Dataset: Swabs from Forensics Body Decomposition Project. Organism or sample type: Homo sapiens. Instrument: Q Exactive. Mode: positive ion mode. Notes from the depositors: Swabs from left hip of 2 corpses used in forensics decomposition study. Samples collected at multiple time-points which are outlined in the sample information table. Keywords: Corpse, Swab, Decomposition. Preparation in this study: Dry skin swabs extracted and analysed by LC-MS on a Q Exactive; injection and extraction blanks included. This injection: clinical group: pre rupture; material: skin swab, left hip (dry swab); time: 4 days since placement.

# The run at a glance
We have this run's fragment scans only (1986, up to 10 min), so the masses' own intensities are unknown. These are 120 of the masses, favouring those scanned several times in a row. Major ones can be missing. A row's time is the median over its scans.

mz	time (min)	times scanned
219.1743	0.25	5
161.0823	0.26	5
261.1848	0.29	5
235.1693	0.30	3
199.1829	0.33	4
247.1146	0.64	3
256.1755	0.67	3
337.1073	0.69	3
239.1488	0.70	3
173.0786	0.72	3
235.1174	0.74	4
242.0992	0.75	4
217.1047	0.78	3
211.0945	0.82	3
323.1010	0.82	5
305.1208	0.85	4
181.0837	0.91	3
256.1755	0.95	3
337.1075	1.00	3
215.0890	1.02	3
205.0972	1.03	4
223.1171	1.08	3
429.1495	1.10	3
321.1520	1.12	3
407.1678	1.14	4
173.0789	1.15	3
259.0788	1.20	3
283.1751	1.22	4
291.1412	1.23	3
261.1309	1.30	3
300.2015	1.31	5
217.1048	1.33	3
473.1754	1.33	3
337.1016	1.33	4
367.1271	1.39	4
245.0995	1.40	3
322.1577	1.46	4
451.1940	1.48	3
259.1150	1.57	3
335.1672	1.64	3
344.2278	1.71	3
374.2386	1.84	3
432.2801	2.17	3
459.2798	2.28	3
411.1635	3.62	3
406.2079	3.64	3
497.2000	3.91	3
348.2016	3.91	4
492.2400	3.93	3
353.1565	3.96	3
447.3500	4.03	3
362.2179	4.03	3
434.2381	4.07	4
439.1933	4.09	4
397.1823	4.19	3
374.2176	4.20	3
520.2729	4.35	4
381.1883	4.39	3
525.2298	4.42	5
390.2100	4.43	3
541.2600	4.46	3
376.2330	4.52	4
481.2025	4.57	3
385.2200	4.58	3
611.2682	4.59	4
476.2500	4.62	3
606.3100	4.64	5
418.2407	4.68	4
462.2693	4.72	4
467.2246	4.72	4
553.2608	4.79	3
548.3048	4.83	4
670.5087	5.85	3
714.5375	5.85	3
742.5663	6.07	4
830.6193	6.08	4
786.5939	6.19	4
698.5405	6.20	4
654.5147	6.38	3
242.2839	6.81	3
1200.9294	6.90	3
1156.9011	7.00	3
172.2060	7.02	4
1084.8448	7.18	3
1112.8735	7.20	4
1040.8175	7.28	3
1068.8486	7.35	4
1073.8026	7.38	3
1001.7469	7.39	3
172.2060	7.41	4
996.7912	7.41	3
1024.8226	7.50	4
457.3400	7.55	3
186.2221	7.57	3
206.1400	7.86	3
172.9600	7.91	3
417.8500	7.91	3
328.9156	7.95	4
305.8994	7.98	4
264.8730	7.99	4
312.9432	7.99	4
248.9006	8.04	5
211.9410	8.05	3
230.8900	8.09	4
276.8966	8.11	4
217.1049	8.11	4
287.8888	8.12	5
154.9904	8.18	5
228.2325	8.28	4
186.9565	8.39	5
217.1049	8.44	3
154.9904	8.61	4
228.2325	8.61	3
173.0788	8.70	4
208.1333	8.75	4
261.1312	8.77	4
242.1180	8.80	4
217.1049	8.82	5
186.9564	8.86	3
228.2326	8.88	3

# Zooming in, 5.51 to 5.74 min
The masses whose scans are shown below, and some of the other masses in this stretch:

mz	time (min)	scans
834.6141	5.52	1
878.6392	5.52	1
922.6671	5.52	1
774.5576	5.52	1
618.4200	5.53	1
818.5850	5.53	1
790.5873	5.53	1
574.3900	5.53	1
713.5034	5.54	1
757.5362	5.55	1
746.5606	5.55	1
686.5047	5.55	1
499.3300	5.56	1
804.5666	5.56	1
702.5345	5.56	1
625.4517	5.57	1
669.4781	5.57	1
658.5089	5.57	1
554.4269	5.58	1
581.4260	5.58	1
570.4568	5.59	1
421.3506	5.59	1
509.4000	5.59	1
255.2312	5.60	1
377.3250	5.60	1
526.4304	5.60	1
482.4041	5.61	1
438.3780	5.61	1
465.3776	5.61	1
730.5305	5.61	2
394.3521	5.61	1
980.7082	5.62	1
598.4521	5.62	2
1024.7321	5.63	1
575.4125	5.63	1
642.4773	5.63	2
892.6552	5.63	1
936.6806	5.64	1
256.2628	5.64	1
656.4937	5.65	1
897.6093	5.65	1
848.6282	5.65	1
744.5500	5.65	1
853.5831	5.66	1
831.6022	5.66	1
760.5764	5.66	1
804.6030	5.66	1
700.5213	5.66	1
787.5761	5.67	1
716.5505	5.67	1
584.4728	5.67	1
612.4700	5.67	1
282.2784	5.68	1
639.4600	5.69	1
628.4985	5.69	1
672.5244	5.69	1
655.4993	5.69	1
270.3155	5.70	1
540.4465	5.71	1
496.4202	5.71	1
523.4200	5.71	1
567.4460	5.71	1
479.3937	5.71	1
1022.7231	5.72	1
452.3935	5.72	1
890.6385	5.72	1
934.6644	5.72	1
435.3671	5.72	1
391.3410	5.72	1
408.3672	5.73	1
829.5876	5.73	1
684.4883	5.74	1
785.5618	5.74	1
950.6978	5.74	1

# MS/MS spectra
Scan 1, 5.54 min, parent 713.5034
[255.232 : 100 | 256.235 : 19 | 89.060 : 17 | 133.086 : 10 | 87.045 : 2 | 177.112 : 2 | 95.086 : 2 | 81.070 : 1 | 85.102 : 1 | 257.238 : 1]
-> [M+H]+ of C36H72O13; probably CCCCCCCCCCCCCC(=O)OCCOCCOCCOCCOCCOCCOCCOCCOCCOCCOCCO or a near isomer.
Fragment ions:
- 255.232: C16H31O2+
- 89.060: C4H9O2+

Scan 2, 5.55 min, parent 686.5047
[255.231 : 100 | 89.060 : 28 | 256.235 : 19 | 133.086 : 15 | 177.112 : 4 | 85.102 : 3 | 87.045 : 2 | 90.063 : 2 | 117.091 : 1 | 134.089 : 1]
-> [M+NH4]+ of C34H68O12; a weak lead is CCCCCCCCCCCCCC(=O)OCCOCCOCCOCCOCCOCCOCCOCCOCCOCCO or something close to it.
Fragment ions:
- 255.231: C16H31O2+
- 89.060: C4H9O2+

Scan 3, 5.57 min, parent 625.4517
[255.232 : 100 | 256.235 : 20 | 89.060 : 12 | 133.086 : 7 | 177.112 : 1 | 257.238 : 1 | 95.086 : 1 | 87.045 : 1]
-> [M+H]+ of C32H64O11; probably CCCCCCCCCCCCCC(=O)OCCOCCOCCOCCOCCOCCOCCOCCOCCO or a near isomer.
Fragment ions:
- 255.232: C16H31O2+
- 89.060: C4H9O2+

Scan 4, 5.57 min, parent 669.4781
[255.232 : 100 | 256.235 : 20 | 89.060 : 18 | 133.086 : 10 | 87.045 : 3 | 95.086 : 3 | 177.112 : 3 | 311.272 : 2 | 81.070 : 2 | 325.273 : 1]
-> Elutes with scan 2, and together they fit one molecule, C34H68O12, as [M+NH4]+ there and [M+H]+ here. That would make the ion C34H69O12+.
Fragment ions:
- 255.232: C16H31O2+
- 89.060: C4H9O2+

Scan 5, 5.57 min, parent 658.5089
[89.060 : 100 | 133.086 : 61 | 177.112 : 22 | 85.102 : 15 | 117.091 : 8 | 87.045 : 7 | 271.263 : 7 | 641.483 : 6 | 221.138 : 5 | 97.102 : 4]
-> [M+NH4]+ of C33H68O11; a weak lead is C13-Alcohol-10-ethoxylate, CCCCCCCCCCCCCOCCOCCOCCOCCOCCOCCOCCOCCOCCOCCO or something close to it. Class: Organooxygen compounds.
Fragment ions:
- 641.483: C33H69O11+ (NH3 lost)
- 271.263: C17H35O2+
- 221.138: C10H21O5+
- 117.091: C6H13O2+
- 97.102: C7H13+
- 89.060: C4H9O2+
- 87.045: C4H7O2+
- 85.102: C6H13+
Structure candidates for C33H68O11 [M+NH4]+, most likely first:
- C13-Alcohol-10-ethoxylate, CCCCCCCCCCCCCOCCOCCOCCOCCOCCOCCOCCOCCOCCOCCO (41%)
- CC(C)CCCCCCCCCCOCCOCCOCCOCCOCCOCCOCCOCCOCCOCCO (5%)
- something else (54%)

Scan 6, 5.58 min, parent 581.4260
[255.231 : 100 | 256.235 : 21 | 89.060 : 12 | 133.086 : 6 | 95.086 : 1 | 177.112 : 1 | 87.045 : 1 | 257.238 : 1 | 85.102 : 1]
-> [M+H]+ of C30H60O10; a weak lead is CCCCCCCCCCCCCC(=O)OCCOCCOCCOCCOCCOCCOCCOCCO or something close to it.
Fragment ions:
- 255.231: C16H31O2+
- 89.060: C4H9O2+

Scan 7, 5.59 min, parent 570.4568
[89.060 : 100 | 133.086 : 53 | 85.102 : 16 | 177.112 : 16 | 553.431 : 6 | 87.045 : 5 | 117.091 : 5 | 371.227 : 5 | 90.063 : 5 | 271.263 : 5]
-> Level 3: related to the [M+NH4]+ ion of Polidocanol, CCCCCCCCCCCCOCCOCCOCCOCCOCCOCCOCCOCCOCCO, with -CH2O (-30.0106 Da). That gives C29H60O9 ([M+NH4]+). Treat the relationship as a lead only.
Fragment ions:
- 553.431: C29H61O9+ (NH3 lost)
- 371.227: C16H35O9+ (C13H29N lost)
- 271.263: C17H35O2+
- 117.091: C6H13O2+
- 89.060: C4H9O2+
- 87.045: C4H7O2+
- 85.102: C6H13+

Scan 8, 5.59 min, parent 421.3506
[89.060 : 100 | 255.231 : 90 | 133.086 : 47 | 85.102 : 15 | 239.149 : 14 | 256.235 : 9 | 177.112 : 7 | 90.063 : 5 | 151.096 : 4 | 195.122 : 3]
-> Ion C23H49O6+, likely [M+H]+ of C23H48O6; structure open.
Fragment ions:
- 239.149: C10H23O6+ (C13H26 lost)
- 151.096: C6H15O4+
- 85.102: C6H13+

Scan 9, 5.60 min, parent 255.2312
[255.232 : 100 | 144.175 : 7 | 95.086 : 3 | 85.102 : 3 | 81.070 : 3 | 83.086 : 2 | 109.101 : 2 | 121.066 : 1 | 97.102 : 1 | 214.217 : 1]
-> Best ion formula, uncertain: C16H31O2+.
Fragment ions:
- 255.232: C16H31O2+ precursor
- 109.101: C8H13+ (C8H18O2 lost)
- 97.102: C7H13+ (C9H18O2 lost)
- 95.086: C7H11+ (C9H20O2 lost)
- 85.102: C6H13+ (C10H18O2 lost)
- 83.086: C6H11+ (C10H20O2 lost)
- 81.070: C6H9+ (C10H22O2 lost)
Structure candidates for C16H30O2 [M+H]+, most likely first:
- 11Z-Tetradecenyl acetate, CCC=CCCCCCCCCCCOC(C)=O (17%)
- 7-Dodecenyl butyrate, CCCCC=CCCCCCCOC(=O)CCC (7%)
- 7Z-Tetradecenyl acetate, CCCCCCC=CCCCCCCOC(C)=O (6%)
- 5-hexadecanolide, CCCCCCCCCCCC1CCCC(=O)O1 (5%)
- [(E)-tetradec-4-enyl] acetate, CCCCCCCCCC=CCCCOC(C)=O (4%)
- something else (61%)

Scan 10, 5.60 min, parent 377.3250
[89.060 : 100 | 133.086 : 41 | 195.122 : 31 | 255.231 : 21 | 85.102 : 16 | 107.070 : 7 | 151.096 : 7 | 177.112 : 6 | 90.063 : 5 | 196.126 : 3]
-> Ion C21H45O5+, likely [M+H]+ of C21H44O5; structure open.
Fragment ions:
- 195.122: C8H19O5+ (C13H26 lost)
- 151.096: C6H15O4+
- 107.070: C4H11O3+
- 85.102: C6H13+
Structure candidates for C21H44O5 [M+H]+, most likely first:
- 2-[2-[2-(2-tridecoxyethoxy)ethoxy]ethoxy]ethanol, CCCCCCCCCCCCCOCCOCCOCCOCCO (48%)
- something else (52%)

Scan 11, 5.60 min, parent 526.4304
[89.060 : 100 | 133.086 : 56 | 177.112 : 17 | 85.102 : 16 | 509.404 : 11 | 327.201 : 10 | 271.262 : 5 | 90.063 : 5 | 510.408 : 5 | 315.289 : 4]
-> Ion C27H60NO8+, likely [M+NH4]+ of C27H56O8; structure open.
Fragment ions:
- 509.404: C27H57O8+ (NH3 lost)
- 327.201: C14H31O8+ (C13H29N lost)
- 271.262: C17H35O2+
- 85.102: C6H13+
Structure candidates for C27H56O8 [M+NH4]+, most likely first:
- CCCCCCCCCCCCCOCCOCCOCCOCCOCCOCCOCCO (19%)
- CCCCCCCCCCCC(C)OCCOCCOCCOCCOCCOCCOCCO (in silico) (10%)
- something else (71%)

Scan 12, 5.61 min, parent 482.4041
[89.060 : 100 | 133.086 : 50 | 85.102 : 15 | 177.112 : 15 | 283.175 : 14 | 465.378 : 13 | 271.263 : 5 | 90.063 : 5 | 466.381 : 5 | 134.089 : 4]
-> Ion C25H56NO7+, likely [M+NH4]+ of C25H52O7; structure open.
Fragment ions:
- 465.378: C25H53O7+ (NH3 lost)
- 283.175: C12H27O7+ (C13H29N lost)
- 85.102: C6H13+

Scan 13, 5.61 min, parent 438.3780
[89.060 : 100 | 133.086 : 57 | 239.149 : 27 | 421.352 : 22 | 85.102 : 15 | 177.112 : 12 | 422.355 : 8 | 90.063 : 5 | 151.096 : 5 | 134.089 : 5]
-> Elutes with scan 8, and together they fit one molecule, C23H48O6, as [M+H]+ there and [M+NH4]+ here. That would make the ion C23H52NO6+.
Fragment ions:
- 421.352: C23H49O6+ (NH3 lost)
- 239.149: C10H23O6+ (C13H29N lost)
- 151.096: C6H15O4+
- 85.102: C6H13+

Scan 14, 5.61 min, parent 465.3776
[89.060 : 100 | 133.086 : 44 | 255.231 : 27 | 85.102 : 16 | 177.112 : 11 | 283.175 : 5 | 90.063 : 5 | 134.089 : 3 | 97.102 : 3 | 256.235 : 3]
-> Elutes with scan 12, and the two masses fit one molecule, C25H52O7, as [M+NH4]+ there and [M+H]+ here. The ion is then C25H53O7+.
Fragment ions:
- 283.175: C12H27O7+ (C13H26 lost)
- 255.231: C16H31O2+
- 85.102: C6H13+

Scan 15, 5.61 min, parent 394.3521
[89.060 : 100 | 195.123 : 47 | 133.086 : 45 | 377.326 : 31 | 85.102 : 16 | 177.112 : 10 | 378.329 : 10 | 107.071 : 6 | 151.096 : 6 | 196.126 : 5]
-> Appears at about the same time as scan 10, and together they fit one molecule, C21H44O5, as [M+H]+ there and [M+NH4]+ here. So this ion is probably C21H48NO5+.
Fragment ions:
- 377.326: C21H45O5+ (NH3 lost)
- 195.123: C8H19O5+ (C13H29N lost)
- 151.096: C6H15O4+
- 107.071: C4H11O3+
- 85.102: C6H13+

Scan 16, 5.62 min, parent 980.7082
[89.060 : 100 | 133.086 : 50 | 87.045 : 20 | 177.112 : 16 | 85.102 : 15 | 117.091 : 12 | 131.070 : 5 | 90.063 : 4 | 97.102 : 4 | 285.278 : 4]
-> [M+NH4]+ of C48H98O18; a weak lead is CCCCCCCCCCCCCCOCCOCCOCCOCCOCCOCCOCCOCCOCCOCCOCCOCCOCCOCCOCCOCCOCCO or something close to it.
Fragment ions:
- 131.070: C6H11O3+
- 117.091: C6H13O2+
- 89.060: C4H9O2+
- 87.045: C4H7O2+
- 85.102: C6H13+
Structure candidates for C48H98O18 [M+NH4]+, most likely first:
- CCCCCCCCCCCCCCOCCOCCOCCOCCOCCOCCOCCOCCOCCOCCOCCOCCOCCOCCOCCOCCOCCO (30%)
- something else (70%)

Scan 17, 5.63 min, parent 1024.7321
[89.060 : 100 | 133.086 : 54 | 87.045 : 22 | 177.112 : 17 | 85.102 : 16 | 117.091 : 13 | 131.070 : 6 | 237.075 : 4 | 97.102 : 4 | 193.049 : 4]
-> [M+NH4]+ of C50H102O19; a weak lead is CCCCCCCCCCCCCCOCCOCCOCCOCCOCCOCCOCCOCCOCCOCCOCCOCCOCCOCCOCCOCCOCCOCCO or something close to it.
Fragment ions:
- 237.075: C12H13O5+
- 131.070: C6H11O3+
- 117.091: C6H13O2+
- 97.102: C7H13+
- 89.060: C4H9O2+
- 87.045: C4H7O2+
- 85.102: C6H13+
Structure candidates for C50H102O19 [M+NH4]+, most likely first:
- CCCCCCCCCCCCCCOCCOCCOCCOCCOCCOCCOCCOCCOCCOCCOCCOCCOCCOCCOCCOCCOCCOCCO (33%)
- something else (67%)

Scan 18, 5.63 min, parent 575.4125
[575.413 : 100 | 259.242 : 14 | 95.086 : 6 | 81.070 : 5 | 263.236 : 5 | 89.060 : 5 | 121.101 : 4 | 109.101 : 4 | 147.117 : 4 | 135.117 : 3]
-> Appears at about the same time as scan 7, and together they fit one molecule, C29H60O9, as [M+NH4]+ there and [M+Na]+ here. That would make the ion C29H60NaO9+.
Fragment ions:
- 575.413: C29H60NaO9+ precursor
- 259.242: C19H31+
- 147.117: C11H15+
- 135.117: C10H15+
- 121.101: C9H13+
- 109.101: C8H13+
- 95.086: C7H11+
- 89.060: C4H9O2+
- 81.070: C6H9+

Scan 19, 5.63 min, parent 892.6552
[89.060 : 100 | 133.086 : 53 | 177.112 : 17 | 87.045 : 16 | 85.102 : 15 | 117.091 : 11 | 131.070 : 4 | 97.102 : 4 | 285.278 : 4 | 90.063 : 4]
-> [M+NH4]+ of C44H90O16; a weak lead is CCCCCCCCCCCCCCOCCOCCOCCOCCOCCOCCOCCOCCOCCOCCOCCOCCOCCOCCOCCO or something close to it.
Fragment ions:
- 285.278: C18H37O2+
- 131.070: C6H11O3+
- 117.091: C6H13O2+
- 97.102: C7H13+
- 89.060: C4H9O2+
- 87.045: C4H7O2+
- 85.102: C6H13+
Structure candidates for C44H90O16 [M+NH4]+, most likely first:
- CCCCCCCCCCCCCCOCCOCCOCCOCCOCCOCCOCCOCCOCCOCCOCCOCCOCCOCCOCCO (33%)
- something else (67%)

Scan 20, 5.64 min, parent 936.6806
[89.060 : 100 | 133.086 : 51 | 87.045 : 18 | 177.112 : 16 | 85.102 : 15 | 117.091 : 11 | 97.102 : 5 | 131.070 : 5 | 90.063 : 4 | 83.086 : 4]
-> [M+NH4]+ of C46H94O17; a weak lead is CCCCCCCCCCCCCCOCCOCCOCCOCCOCCOCCOCCOCCOCCOCCOCCOCCOCCOCCOCCOCCO or something close to it.
Fragment ions:
- 131.070: C6H11O3+
- 117.091: C6H13O2+
- 97.102: C7H13+
- 89.060: C4H9O2+
- 87.045: C4H7O2+
- 85.102: C6H13+
- 83.086: C6H11+
Structure candidates for C46H94O17 [M+NH4]+, most likely first:
- CCCCCCCCCCCCCCOCCOCCOCCOCCOCCOCCOCCOCCOCCOCCOCCOCCOCCOCCOCCOCCO (41%)
- something else (59%)

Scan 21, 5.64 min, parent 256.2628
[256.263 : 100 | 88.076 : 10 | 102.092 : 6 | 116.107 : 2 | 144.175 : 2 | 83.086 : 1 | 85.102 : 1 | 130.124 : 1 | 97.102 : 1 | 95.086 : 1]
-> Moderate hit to Palmitamide, CCCCCCCCCCCCCCCC(N)=O; C16H33NO as [M+H]+. The formula is firmer than the structure. The spectrum does not place double bonds or branches.
Fragment ions:
- 256.263: C16H34NO+ precursor
- 116.107: C6H14NO+ (C10H20 lost)
- 102.092: C5H12NO+ (C11H22 lost)
- 97.102: C7H13+ (C9H21NO lost)
- 95.086: C7H11+
- 88.076: C4H10NO+ (C12H24 lost)
- 85.102: C6H13+ (C10H21NO lost)
- 83.086: C6H11+ (C10H23NO lost)

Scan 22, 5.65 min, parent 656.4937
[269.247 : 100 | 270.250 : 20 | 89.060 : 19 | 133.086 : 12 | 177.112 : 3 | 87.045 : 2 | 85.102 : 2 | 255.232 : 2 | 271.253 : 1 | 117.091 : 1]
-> Ion C33H70NO11+, likely [M+NH4]+ of C33H66O11; structure open.
Fragment ions:
- 269.247: C17H33O2+
- 89.060: C4H9O2+
Structure candidates for C33H66O11 [M+NH4]+, most likely first:
- CCCCCCCCCCCCCCC(=O)OCCOCCOCCOCCOCCOCCOCCOCCOCCO (in silico) (16%)
- CC(C)CCCCCCCCCCCC(=O)OCCOCCOCCOCCOCCOCCOCCOCCOCCO (in silico) (3%)
- something else (81%)

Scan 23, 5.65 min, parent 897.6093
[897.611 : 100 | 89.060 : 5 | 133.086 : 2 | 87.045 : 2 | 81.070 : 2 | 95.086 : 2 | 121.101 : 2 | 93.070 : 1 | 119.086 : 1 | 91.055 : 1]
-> Appears at about the same time as scan 19, and the two masses fit one molecule, C44H90O16, as [M+NH4]+ there and [M+Na]+ here. [M+Na]+ of C44H90O16; a weak lead is CCCCCCCCCCCCCCOCCOCCOCCOCCOCCOCCOCCOCCOCCOCCOCCOCCOCCOCCOCCO or something close to it. Another ion of the same compound would help confirm this.
Fragment ions:
- 897.611: C44H90NaO16+ precursor
- 121.101: C9H13+
- 119.086: C9H11+
- 95.086: C7H11+
- 93.070: C7H9+
- 91.055: C7H7+
- 89.060: C4H9O2+
- 87.045: C4H7O2+
- 81.070: C6H9+

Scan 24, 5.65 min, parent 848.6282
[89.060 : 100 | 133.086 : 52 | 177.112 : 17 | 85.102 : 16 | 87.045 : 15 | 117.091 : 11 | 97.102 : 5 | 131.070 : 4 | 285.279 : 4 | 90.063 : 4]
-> Ion C42H90NO15+, likely [M+NH4]+ of C42H86O15; structure open.
Fragment ions:
- 285.279: C18H37O2+
- 131.070: C6H11O3+
- 117.091: C6H13O2+
- 97.102: C7H13+
- 89.060: C4H9O2+
- 87.045: C4H7O2+
- 85.102: C6H13+
Structure candidates for C42H86O15 [M+NH4]+, most likely first:
- CCCCCCCCCCCCCCOCCOCCOCCOCCOCCOCCOCCOCCOCCOCCOCCOCCOCCOCCO (47%)
- something else (53%)

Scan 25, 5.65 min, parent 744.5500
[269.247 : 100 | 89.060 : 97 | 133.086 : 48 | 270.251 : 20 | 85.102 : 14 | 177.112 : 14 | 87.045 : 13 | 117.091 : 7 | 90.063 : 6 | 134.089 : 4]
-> Ion C37H78NO13+, likely [M+NH4]+ of C37H74O13; structure open.
Fragment ions:
- 269.247: C17H33O2+
- 117.091: C6H13O2+
- 89.060: C4H9O2+
- 87.045: C4H7O2+
- 85.102: C6H13+
Structure candidates for C37H74O13 [M+NH4]+, most likely first:
- CCCCCCCCCCCCCCC(=O)OCCOCCOCCOCCOCCOCCOCCOCCOCCOCCOCCO (in silico) (19%)
- something else (81%)

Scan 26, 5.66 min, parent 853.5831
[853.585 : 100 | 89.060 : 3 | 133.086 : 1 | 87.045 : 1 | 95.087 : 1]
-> Elutes with scan 24, and together they fit one molecule, C42H86O15, as [M+NH4]+ there and [M+Na]+ here. So this ion is probably C42H86NaO15+.
Fragment ions:
- 853.585: C42H86NaO15+ precursor
- 89.060: C4H9O2+
- 87.045: C4H7O2+

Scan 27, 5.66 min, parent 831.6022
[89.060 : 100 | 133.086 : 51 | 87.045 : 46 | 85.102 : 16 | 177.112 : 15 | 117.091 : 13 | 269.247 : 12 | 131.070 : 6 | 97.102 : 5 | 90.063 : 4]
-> Comes out with scan 24, and the two masses fit one molecule, C42H86O15, as [M+NH4]+ there and [M+H]+ here. So this ion is probably C42H87O15+.
Fragment ions:
- 269.247: C17H33O2+
- 131.070: C6H11O3+
- 117.091: C6H13O2+
- 97.102: C7H13+
- 89.060: C4H9O2+
- 87.045: C4H7O2+
- 85.102: C6H13+

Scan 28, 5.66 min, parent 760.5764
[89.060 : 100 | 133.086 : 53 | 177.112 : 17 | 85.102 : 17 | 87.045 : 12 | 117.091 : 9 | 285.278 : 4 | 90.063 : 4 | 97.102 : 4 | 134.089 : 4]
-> Ion C38H82NO13+, likely [M+NH4]+ of C38H78O13; structure open.
Fragment ions:
- 285.278: C18H37O2+
- 117.091: C6H13O2+
- 97.102: C7H13+
- 89.060: C4H9O2+
- 87.045: C4H7O2+
- 85.102: C6H13+

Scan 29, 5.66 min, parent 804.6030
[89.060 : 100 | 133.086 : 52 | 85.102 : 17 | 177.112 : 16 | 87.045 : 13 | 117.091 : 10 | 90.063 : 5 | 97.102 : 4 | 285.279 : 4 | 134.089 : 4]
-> Ion C40H86NO14+, likely [M+NH4]+ of C40H82O14; structure open.
Fragment ions:
- 117.091: C6H13O2+
- 97.102: C7H13+
- 89.060: C4H9O2+
- 87.045: C4H7O2+
- 85.102: C6H13+
Structure candidates for C40H82O14 [M+NH4]+, most likely first:
- CCCCCCCCCCCCCCOCCOCCOCCOCCOCCOCCOCCOCCOCCOCCOCCOCCOCCO (49%)
- something else (51%)

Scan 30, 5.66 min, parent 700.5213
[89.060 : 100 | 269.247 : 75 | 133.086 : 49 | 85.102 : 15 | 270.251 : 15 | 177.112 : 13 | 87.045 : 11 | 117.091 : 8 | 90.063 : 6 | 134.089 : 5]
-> Ion C35H74NO12+, likely [M+NH4]+ of C35H70O12; structure open.
Fragment ions:
- 269.247: C17H33O2+
- 117.091: C6H13O2+
- 89.060: C4H9O2+
- 87.045: C4H7O2+
- 85.102: C6H13+
Structure candidates for C35H70O12 [M+NH4]+, most likely first:
- CCCCCCCCCCCCCCC(=O)OCCOCCOCCOCCOCCOCCOCCOCCOCCOCCO (in silico) (16%)
- CC(C)CCCCCCCCCCCC(=O)OCCOCCOCCOCCOCCOCCOCCOCCOCCOCCO (in silico) (3%)
- something else (81%)

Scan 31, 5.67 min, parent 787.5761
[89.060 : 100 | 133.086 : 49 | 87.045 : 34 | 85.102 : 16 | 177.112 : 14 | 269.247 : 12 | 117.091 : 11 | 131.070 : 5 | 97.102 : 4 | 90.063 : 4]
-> Elutes with scan 29, and together they fit one molecule, C40H82O14, as [M+NH4]+ there and [M+H]+ here. [M+H]+ of C40H82O14; a weak lead is CCCCCCCCCCCCCCOCCOCCOCCOCCOCCOCCOCCOCCOCCOCCOCCOCCOCCO or something close to it.
Fragment ions:
- 269.247: C17H33O2+
- 131.070: C6H11O3+
- 117.091: C6H13O2+
- 97.102: C7H13+
- 89.060: C4H9O2+
- 87.045: C4H7O2+
- 85.102: C6H13+

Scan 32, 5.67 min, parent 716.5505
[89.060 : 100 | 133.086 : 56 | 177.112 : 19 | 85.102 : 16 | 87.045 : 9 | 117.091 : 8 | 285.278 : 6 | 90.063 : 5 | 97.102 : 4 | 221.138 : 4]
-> [M+NH4]+ of C36H74O12; a weak lead is CCCCCCCCCCCCCCOCCOCCOCCOCCOCCOCCOCCOCCOCCOCCOCCO or something close to it.
Fragment ions:
- 285.278: C18H37O2+
- 221.138: C10H21O5+
- 117.091: C6H13O2+
- 97.102: C7H13+
- 89.060: C4H9O2+
- 87.045: C4H7O2+
- 85.102: C6H13+

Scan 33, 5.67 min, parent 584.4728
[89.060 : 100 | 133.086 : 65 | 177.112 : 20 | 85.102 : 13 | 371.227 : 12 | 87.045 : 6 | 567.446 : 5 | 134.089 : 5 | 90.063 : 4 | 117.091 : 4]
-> [M+NH4]+ of C30H62O9; a weak lead is CCCCCCCCCCCCCCOCCOCCOCCOCCOCCOCCOCCOCCO or something close to it.
Fragment ions:
- 567.446: C30H63O9+ (NH3 lost)
- 371.227: C16H35O9+
- 89.060: C4H9O2+
- 87.045: C4H7O2+
- 85.102: C6H13+

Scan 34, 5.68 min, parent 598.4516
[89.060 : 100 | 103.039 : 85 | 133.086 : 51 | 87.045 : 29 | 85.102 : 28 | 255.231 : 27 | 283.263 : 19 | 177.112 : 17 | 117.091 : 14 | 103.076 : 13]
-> Appears at about the same time as scan 6, and together they fit one molecule, C30H60O10, as [M+H]+ there and [M+NH4]+ here. From this scan alone: [M+NH4]+ of C30H60O10; a weak lead is CCCCCCCCCCCCCCOCCOCCOCCOCCOCCOCCOCCOCC(=O)O or something close to it.
Fragment ions:
- 283.263: C18H35O2+
- 255.231: C16H31O2+
- 117.091: C6H13O2+
- 103.076: C5H11O2+
- 103.039: C4H7O3+
- 89.060: C4H9O2+
- 87.045: C4H7O2+
- 85.102: C6H13+

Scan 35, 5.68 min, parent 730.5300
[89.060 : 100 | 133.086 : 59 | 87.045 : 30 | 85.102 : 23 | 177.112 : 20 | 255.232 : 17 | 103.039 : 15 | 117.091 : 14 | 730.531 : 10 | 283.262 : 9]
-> Comes out with scan 1, and together they fit one molecule, C36H72O13, as [M+H]+ there and [M+NH4]+ here. From this scan alone: [M+NH4]+ of C36H72O13; a weak lead is CCCCCCCCCCCCCCOCCOCCOCCOCCOCCOCCOCCOCCOCCOCCOCC(=O)O or something close to it.
Fragment ions:
- 730.531: C36H76NO13+ precursor
- 283.262: C18H35O2+
- 255.232: C16H31O2+
- 117.091: C6H13O2+
- 103.039: C4H7O3+
- 89.060: C4H9O2+
- 87.045: C4H7O2+
- 85.102: C6H13+
Structure candidates for C36H72O13 [M+NH4]+, most likely first:
- CCCCCCCCCCCCCCOCCOCCOCCOCCOCCOCCOCCOCCOCCOCCOCC(=O)O (38%)
- something else (62%)

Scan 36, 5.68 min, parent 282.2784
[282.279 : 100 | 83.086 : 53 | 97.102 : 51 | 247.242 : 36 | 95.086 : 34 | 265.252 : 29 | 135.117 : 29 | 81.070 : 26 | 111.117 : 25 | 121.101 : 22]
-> Tentatively the lipid FA 18:1 amide (C18H35NO, [M+H]+).
Fragment ions:
- 282.279: C18H36NO+ precursor
- 265.252: C18H33O+ (NH3 lost)
- 247.242: C18H31+ (H2O + NH3 lost)
- 135.117: C10H15+
- 121.101: C9H13+
- 111.117: C8H15+ (C10H21NO lost)
- 97.102: C7H13+ (C11H23NO lost)
- 95.086: C7H11+ (C11H25NO lost)
- 83.086: C6H11+ (C12H25NO lost)
- 81.070: C6H9+

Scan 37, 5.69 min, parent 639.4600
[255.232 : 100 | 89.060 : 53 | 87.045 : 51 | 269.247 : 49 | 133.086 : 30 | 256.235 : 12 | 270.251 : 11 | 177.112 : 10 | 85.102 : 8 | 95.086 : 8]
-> Fragments with one fitting formula: 95.086 C7H11+, 89.060 C4H9O2+, 87.045 C4H7O2+, 85.102 C6H13+. Possible markers: 89.060 (polyethylene glycol unit). Ranked ion formulas (unconfirmed): C33H68O9P+, score 0.22. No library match.

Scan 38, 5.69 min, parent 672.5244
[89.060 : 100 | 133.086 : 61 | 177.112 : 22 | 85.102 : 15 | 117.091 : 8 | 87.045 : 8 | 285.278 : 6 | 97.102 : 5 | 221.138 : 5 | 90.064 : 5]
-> Ion C34H74NO11+, likely [M+NH4]+ of C34H70O11; structure open.
Fragment ions:
- 285.278: C18H37O2+
- 221.138: C10H21O5+
- 117.091: C6H13O2+
- 97.102: C7H13+
- 89.060: C4H9O2+
- 87.045: C4H7O2+
- 85.102: C6H13+
Structure candidates for C34H70O11 [M+NH4]+, most likely first:
- CCCCCCCCCCCCCCOCCOCCOCCOCCOCCOCCOCCOCCOCCOCCO (28%)
- CCCCCCCCCCCCC(C)OCCOCCOCCOCCOCCOCCOCCOCCOCCOCCO (in silico) (5%)
- something else (67%)

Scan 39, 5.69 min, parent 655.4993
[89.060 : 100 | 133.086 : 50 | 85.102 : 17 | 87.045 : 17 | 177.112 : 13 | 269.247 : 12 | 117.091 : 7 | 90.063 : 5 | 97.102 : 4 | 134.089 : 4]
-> Appears at about the same time as scan 38, and the two masses fit one molecule, C34H70O11, as [M+NH4]+ there and [M+H]+ here. [M+H]+ of C34H70O11; a weak lead is CCCCCCCCCCCCCCOCCOCCOCCOCCOCCOCCOCCOCCOCCOCCO or something close to it.
Fragment ions:
- 269.247: C17H33O2+
- 117.091: C6H13O2+
- 97.102: C7H13+
- 89.060: C4H9O2+
- 87.045: C4H7O2+
- 85.102: C6H13+

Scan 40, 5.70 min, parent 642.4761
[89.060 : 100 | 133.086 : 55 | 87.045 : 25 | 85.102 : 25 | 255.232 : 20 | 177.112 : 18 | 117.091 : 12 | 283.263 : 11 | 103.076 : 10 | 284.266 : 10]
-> Appears at about the same time as scan 3, and the two masses fit one molecule, C32H64O11, as [M+H]+ there and [M+NH4]+ here. Without that clue: [M+NH4]+ of C32H64O11; a weak lead is CCCCCCCCCCCCCCOCCOCCOCCOCCOCCOCCOCCOCCOCC(=O)O or something close to it. Class: Carboxylic acids and derivatives.
Fragment ions:
- 283.263: C18H35O2+
- 255.232: C16H31O2+
- 117.091: C6H13O2+
- 103.076: C5H11O2+
- 89.060: C4H9O2+
- 87.045: C4H7O2+
- 85.102: C6H13+

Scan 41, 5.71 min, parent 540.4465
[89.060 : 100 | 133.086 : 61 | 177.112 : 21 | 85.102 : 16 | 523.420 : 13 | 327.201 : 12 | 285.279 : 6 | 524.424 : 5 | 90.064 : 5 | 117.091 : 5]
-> [M+NH4]+ of C28H58O8; a weak lead is CCCCCCCCCCCCCCOCCOCCOCCOCCOCCOCCOCCO or something close to it.
Fragment ions:
- 523.420: C28H59O8+ (NH3 lost)
- 327.201: C14H31O8+
- 285.279: C18H37O2+
- 117.091: C6H13O2+
- 85.102: C6H13+

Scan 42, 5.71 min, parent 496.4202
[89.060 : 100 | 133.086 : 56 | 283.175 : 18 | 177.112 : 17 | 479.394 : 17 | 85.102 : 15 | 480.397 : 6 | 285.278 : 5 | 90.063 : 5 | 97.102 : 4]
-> Ion C26H58NO7+, likely [M+NH4]+ of C26H54O7; structure open.
Fragment ions:
- 479.394: C26H55O7+ (NH3 lost)
- 283.175: C12H27O7+
- 97.102: C7H13+
- 85.102: C6H13+

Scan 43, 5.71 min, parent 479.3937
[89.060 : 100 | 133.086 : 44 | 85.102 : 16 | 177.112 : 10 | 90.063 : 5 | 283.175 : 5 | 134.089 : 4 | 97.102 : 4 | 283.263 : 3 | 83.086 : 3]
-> Elutes with scan 42, and together they fit one molecule, C26H54O7, as [M+NH4]+ there and [M+H]+ here. [M+H]+ of C26H54O7; a weak lead is 3,6,9,12,15,18-Hexaoxadotriacontan-1-ol, CCCCCCCCCCCCCCOCCOCCOCCOCCOCCOCCO or something close to it.
Fragment ions:
- 283.175: C12H27O7+ (C14H28 lost)
- 85.102: C6H13+

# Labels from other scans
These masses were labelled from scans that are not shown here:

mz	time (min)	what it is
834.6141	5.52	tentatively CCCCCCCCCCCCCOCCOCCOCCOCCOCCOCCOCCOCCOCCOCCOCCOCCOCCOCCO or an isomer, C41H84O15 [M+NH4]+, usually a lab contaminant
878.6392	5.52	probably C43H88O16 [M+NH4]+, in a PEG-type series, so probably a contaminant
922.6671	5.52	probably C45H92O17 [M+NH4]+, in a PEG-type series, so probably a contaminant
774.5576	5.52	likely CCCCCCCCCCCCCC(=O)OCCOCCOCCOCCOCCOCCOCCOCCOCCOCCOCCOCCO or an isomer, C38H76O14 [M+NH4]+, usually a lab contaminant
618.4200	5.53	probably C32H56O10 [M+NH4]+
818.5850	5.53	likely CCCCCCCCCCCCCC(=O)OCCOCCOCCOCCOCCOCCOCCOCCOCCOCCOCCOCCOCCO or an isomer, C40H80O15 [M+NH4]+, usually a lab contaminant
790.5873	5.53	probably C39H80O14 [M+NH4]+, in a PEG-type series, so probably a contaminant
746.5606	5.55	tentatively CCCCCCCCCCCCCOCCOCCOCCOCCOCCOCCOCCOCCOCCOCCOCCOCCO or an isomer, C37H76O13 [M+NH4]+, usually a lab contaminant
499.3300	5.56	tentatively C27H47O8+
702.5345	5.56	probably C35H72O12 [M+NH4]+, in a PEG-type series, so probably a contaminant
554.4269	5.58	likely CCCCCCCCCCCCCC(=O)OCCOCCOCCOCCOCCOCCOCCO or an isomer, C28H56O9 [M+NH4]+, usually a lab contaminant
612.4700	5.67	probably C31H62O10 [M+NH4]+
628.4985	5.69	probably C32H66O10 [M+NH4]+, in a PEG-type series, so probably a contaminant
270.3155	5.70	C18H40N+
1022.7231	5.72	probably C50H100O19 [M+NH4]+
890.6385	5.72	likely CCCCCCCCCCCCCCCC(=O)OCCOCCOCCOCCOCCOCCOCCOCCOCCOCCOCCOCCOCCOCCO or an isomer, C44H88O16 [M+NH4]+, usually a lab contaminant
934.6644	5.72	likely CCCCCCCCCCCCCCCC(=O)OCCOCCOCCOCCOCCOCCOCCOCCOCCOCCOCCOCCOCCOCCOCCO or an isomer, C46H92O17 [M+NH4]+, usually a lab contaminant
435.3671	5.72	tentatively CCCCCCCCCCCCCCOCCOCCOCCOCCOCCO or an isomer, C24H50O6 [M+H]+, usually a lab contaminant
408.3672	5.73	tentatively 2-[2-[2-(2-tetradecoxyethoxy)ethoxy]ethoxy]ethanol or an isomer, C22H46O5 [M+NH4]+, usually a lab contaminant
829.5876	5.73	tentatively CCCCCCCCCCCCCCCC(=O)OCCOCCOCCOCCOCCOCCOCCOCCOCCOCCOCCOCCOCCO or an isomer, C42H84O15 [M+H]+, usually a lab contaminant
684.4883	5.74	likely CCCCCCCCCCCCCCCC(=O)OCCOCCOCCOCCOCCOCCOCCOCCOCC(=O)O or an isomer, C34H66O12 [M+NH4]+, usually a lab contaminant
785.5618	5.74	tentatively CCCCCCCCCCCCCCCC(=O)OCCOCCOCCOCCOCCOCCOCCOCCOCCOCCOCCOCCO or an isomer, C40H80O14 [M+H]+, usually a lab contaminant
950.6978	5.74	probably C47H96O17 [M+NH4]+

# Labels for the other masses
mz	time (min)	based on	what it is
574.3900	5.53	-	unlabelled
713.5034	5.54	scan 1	likely CCCCCCCCCCCCCC(=O)OCCOCCOCCOCCOCCOCCOCCOCCOCCOCCOCCO or an isomer, C36H72O13 [M+H]+, usually a lab contaminant
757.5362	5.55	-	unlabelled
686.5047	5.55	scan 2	tentatively CCCCCCCCCCCCCC(=O)OCCOCCOCCOCCOCCOCCOCCOCCOCCOCCO or an isomer, C34H68O12 [M+NH4]+, usually a lab contaminant
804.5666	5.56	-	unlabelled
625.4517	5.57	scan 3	likely CCCCCCCCCCCCCC(=O)OCCOCCOCCOCCOCCOCCOCCOCCOCCO or an isomer, C32H64O11 [M+H]+, usually a lab contaminant
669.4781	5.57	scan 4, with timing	probably [M+H]+ of the molecule that gives 686.5047 (C34H68O12), usually a lab contaminant
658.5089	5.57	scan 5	tentatively C13-Alcohol-10-ethoxylate or an isomer, C33H68O11 [M+NH4]+, usually a lab contaminant
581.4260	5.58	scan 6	tentatively CCCCCCCCCCCCCC(=O)OCCOCCOCCOCCOCCOCCOCCOCCO or an isomer, C30H60O10 [M+H]+, usually a lab contaminant
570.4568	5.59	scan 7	probably C29H60O9 [M+NH4]+, in a PEG-type series, so probably a contaminant
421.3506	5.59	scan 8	probably C23H48O6 [M+H]+
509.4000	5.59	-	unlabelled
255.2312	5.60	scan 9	tentatively C16H31O2+
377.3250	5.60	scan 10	probably C21H44O5 [M+H]+
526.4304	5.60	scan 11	probably C27H56O8 [M+NH4]+, in a PEG-type series, so probably a contaminant
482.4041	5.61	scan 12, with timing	probably [M+NH4]+ of the molecule that gives 465.3776 (C25H52O7)
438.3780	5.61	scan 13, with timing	probably [M+NH4]+ of the molecule that gives 421.3506 (C23H48O6)
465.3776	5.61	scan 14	probably C25H52O7 [M+H]+
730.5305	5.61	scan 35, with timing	tentatively CCCCCCCCCCCCCCOCCOCCOCCOCCOCCOCCOCCOCCOCCOCCOCC(=O)O or an isomer, C36H72O13 [M+NH4]+, usually a lab contaminant, though it may just be [M+NH4]+ of the molecule that gives 713.5034 (C36H72O13), usually a lab contaminant
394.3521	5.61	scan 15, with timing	probably [M+NH4]+ of the molecule that gives 377.3250 (C21H44O5)
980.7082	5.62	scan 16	tentatively CCCCCCCCCCCCCCOCCOCCOCCOCCOCCOCCOCCOCCOCCOCCOCCOCCOCCOCCOCCOCCOCCO or an isomer, C48H98O18 [M+NH4]+, usually a lab contaminant
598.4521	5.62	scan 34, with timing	tentatively CCCCCCCCCCCCCCOCCOCCOCCOCCOCCOCCOCCOCC(=O)O or an isomer, C30H60O10 [M+NH4]+, usually a lab contaminant, though it may just be [M+NH4]+ of the molecule that gives 581.4260 (tentatively CCCCCCCCCCCCCC(=O)OCCOCCOCCOCCOCCOCCOCCOCCO or an isomer), usually a lab contaminant
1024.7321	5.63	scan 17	tentatively CCCCCCCCCCCCCCOCCOCCOCCOCCOCCOCCOCCOCCOCCOCCOCCOCCOCCOCCOCCOCCOCCOCCO or an isomer, C50H102O19 [M+NH4]+, usually a lab contaminant
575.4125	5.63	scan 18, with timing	probably [M+Na]+ of the molecule that gives 570.4568 (C29H60O9), in a PEG-type series, so probably a contaminant
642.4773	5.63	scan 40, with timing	tentatively CCCCCCCCCCCCCCOCCOCCOCCOCCOCCOCCOCCOCCOCC(=O)O or an isomer, C32H64O11 [M+NH4]+, usually a lab contaminant, though it may just be [M+NH4]+ of the molecule that gives 625.4517 (C32H64O11), usually a lab contaminant
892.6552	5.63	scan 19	tentatively CCCCCCCCCCCCCCOCCOCCOCCOCCOCCOCCOCCOCCOCCOCCOCCOCCOCCOCCOCCO or an isomer, C44H90O16 [M+NH4]+, usually a lab contaminant
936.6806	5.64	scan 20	tentatively CCCCCCCCCCCCCCOCCOCCOCCOCCOCCOCCOCCOCCOCCOCCOCCOCCOCCOCCOCCOCCO or an isomer, C46H94O17 [M+NH4]+, usually a lab contaminant
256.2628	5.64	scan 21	tentatively Palmitamide or an isomer, C16H33NO [M+H]+, usually a lab contaminant
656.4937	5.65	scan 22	probably C33H66O11 [M+NH4]+
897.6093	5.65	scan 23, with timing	probably [M+Na]+ of the molecule that gives 892.6552 (C44H90O16), usually a lab contaminant
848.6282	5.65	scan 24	probably C42H86O15 [M+NH4]+, in a PEG-type series, so probably a contaminant
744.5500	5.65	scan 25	probably C37H74O13 [M+NH4]+
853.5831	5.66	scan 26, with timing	probably [M+Na]+ of the molecule that gives 848.6282 (C42H86O15), in a PEG-type series, so probably a contaminant
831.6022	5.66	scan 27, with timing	probably [M+H]+ of the molecule that gives 848.6282 (C42H86O15), in a PEG-type series, so probably a contaminant
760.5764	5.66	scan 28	probably C38H78O13 [M+NH4]+, in a PEG-type series, so probably a contaminant
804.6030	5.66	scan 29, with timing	probably [M+NH4]+ of the molecule that gives 787.5761 (C40H82O14), usually a lab contaminant
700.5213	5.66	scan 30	probably C35H70O12 [M+NH4]+
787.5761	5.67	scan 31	tentatively CCCCCCCCCCCCCCOCCOCCOCCOCCOCCOCCOCCOCCOCCOCCOCCOCCOCCO or an isomer, C40H82O14 [M+H]+, usually a lab contaminant
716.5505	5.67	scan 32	tentatively CCCCCCCCCCCCCCOCCOCCOCCOCCOCCOCCOCCOCCOCCOCCOCCO or an isomer, C36H74O12 [M+NH4]+, usually a lab contaminant
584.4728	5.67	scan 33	tentatively CCCCCCCCCCCCCCOCCOCCOCCOCCOCCOCCOCCOCCO or an isomer, C30H62O9 [M+NH4]+, usually a lab contaminant
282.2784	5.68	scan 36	tentatively FA 18:1 amide, C18H35NO [M+H]+, usually a lab contaminant
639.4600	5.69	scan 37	unlabelled
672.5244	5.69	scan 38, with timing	probably [M+NH4]+ of the molecule that gives 655.4993 (C34H70O11), usually a lab contaminant
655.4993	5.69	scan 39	tentatively CCCCCCCCCCCCCCOCCOCCOCCOCCOCCOCCOCCOCCOCCOCCO or an isomer, C34H70O11 [M+H]+, usually a lab contaminant
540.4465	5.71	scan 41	tentatively CCCCCCCCCCCCCCOCCOCCOCCOCCOCCOCCOCCO or an isomer, C28H58O8 [M+NH4]+, usually a lab contaminant
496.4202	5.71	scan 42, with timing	probably [M+NH4]+ of the molecule that gives 479.3937 (tentatively 3,6,9,12,15,18-Hexaoxadotriacontan-1-ol or an isomer), usually a lab contaminant
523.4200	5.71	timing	probably [M+H]+ of the molecule that gives 540.4465 (tentatively CCCCCCCCCCCCCCOCCOCCOCCOCCOCCOCCOCCO or an isomer), usually a lab contaminant
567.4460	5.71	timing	probably [M+H]+ of the molecule that gives 584.4728 (tentatively CCCCCCCCCCCCCCOCCOCCOCCOCCOCCOCCOCCOCCO or an isomer), usually a lab contaminant
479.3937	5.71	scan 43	tentatively 3,6,9,12,15,18-Hexaoxadotriacontan-1-ol or an isomer, C26H54O7 [M+H]+, usually a lab contaminant
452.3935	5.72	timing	probably [M+NH4]+ of the molecule that gives 435.3671 (tentatively CCCCCCCCCCCCCCOCCOCCOCCOCCOCCO or an isomer), usually a lab contaminant
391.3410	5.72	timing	probably [M+H]+ of the molecule that gives 408.3672 (C22H46O5), usually a lab contaminant

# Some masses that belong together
- At 5.55 min, 2 masses probably come from one molecule, tentatively CCCCCCCCCCCCCC(=O)OCCOCCOCCOCCOCCOCCOCCOCCOCCOCCO or an isomer (C34H68O12), usually a lab contaminant: 686.5047 [M+NH4]+ and 669.4781 [M+H]+.
- At 5.59 min, 2 masses probably come from one molecule, C29H60O9, in a PEG-type series, so probably a contaminant: 570.4568 [M+NH4]+ and 575.4125 [M+Na]+.
- At 5.59 min, 2 masses probably come from one molecule, C23H48O6: 421.3506 [M+H]+ and 438.3780 [M+NH4]+.
- At 5.60 min, 2 masses probably come from one molecule, C21H44O5: 377.3250 [M+H]+ and 394.3521 [M+NH4]+.
- At 5.61 min, 2 masses probably come from one molecule, C25H52O7: 465.3776 [M+H]+ and 482.4041 [M+NH4]+.
- At 5.63 min, 2 masses probably come from one molecule, tentatively CCCCCCCCCCCCCCOCCOCCOCCOCCOCCOCCOCCOCCOCCOCCOCCOCCOCCOCCOCCO or an isomer (C44H90O16), usually a lab contaminant: 892.6552 [M+NH4]+ and 897.6093 [M+Na]+.
- At 5.65 min, 3 masses probably come from one molecule, C42H86O15, in a PEG-type series, so probably a contaminant: 848.6282 [M+NH4]+, 831.6022 [M+H]+ and 853.5831 [M+Na]+.
- At 5.67 min, 2 masses probably come from one molecule, tentatively CCCCCCCCCCCCCCOCCOCCOCCOCCOCCOCCOCCOCCOCCOCCOCCOCCOCCO or an isomer (C40H82O14), usually a lab contaminant: 787.5761 [M+H]+ and 804.6030 [M+NH4]+.
- At 5.67 min, 2 masses probably come from one molecule, tentatively CCCCCCCCCCCCCCOCCOCCOCCOCCOCCOCCOCCOCCO or an isomer (C30H62O9), usually a lab contaminant: 584.4728 [M+NH4]+ and 567.4460 [M+H]+.
- At 5.69 min, 2 masses probably come from one molecule, tentatively CCCCCCCCCCCCCCOCCOCCOCCOCCOCCOCCOCCOCCOCCOCCO or an isomer (C34H70O11), usually a lab contaminant: 655.4993 [M+H]+ and 672.5244 [M+NH4]+.
- At 5.71 min, 2 masses probably come from one molecule, tentatively CCCCCCCCCCCCCCOCCOCCOCCOCCOCCOCCOCCO or an isomer (C28H58O8), usually a lab contaminant: 540.4465 [M+NH4]+ and 523.4200 [M+H]+.
- At 5.71 min, 2 masses probably come from one molecule, tentatively 3,6,9,12,15,18-Hexaoxadotriacontan-1-ol or an isomer (C26H54O7), usually a lab contaminant: 479.3937 [M+H]+ and 496.4202 [M+NH4]+.
- At 5.72 min, 2 masses probably come from one molecule, tentatively CCCCCCCCCCCCCCOCCOCCOCCOCCOCCO or an isomer (C24H50O6), usually a lab contaminant: 435.3671 [M+H]+ and 452.3935 [M+NH4]+.
- At 5.73 min, 2 masses probably come from one molecule, tentatively 2-[2-[2-(2-tetradecoxyethoxy)ethoxy]ethoxy]ethanol or an isomer (C22H46O5), usually a lab contaminant: 408.3672 [M+NH4]+ and 391.3410 [M+H]+.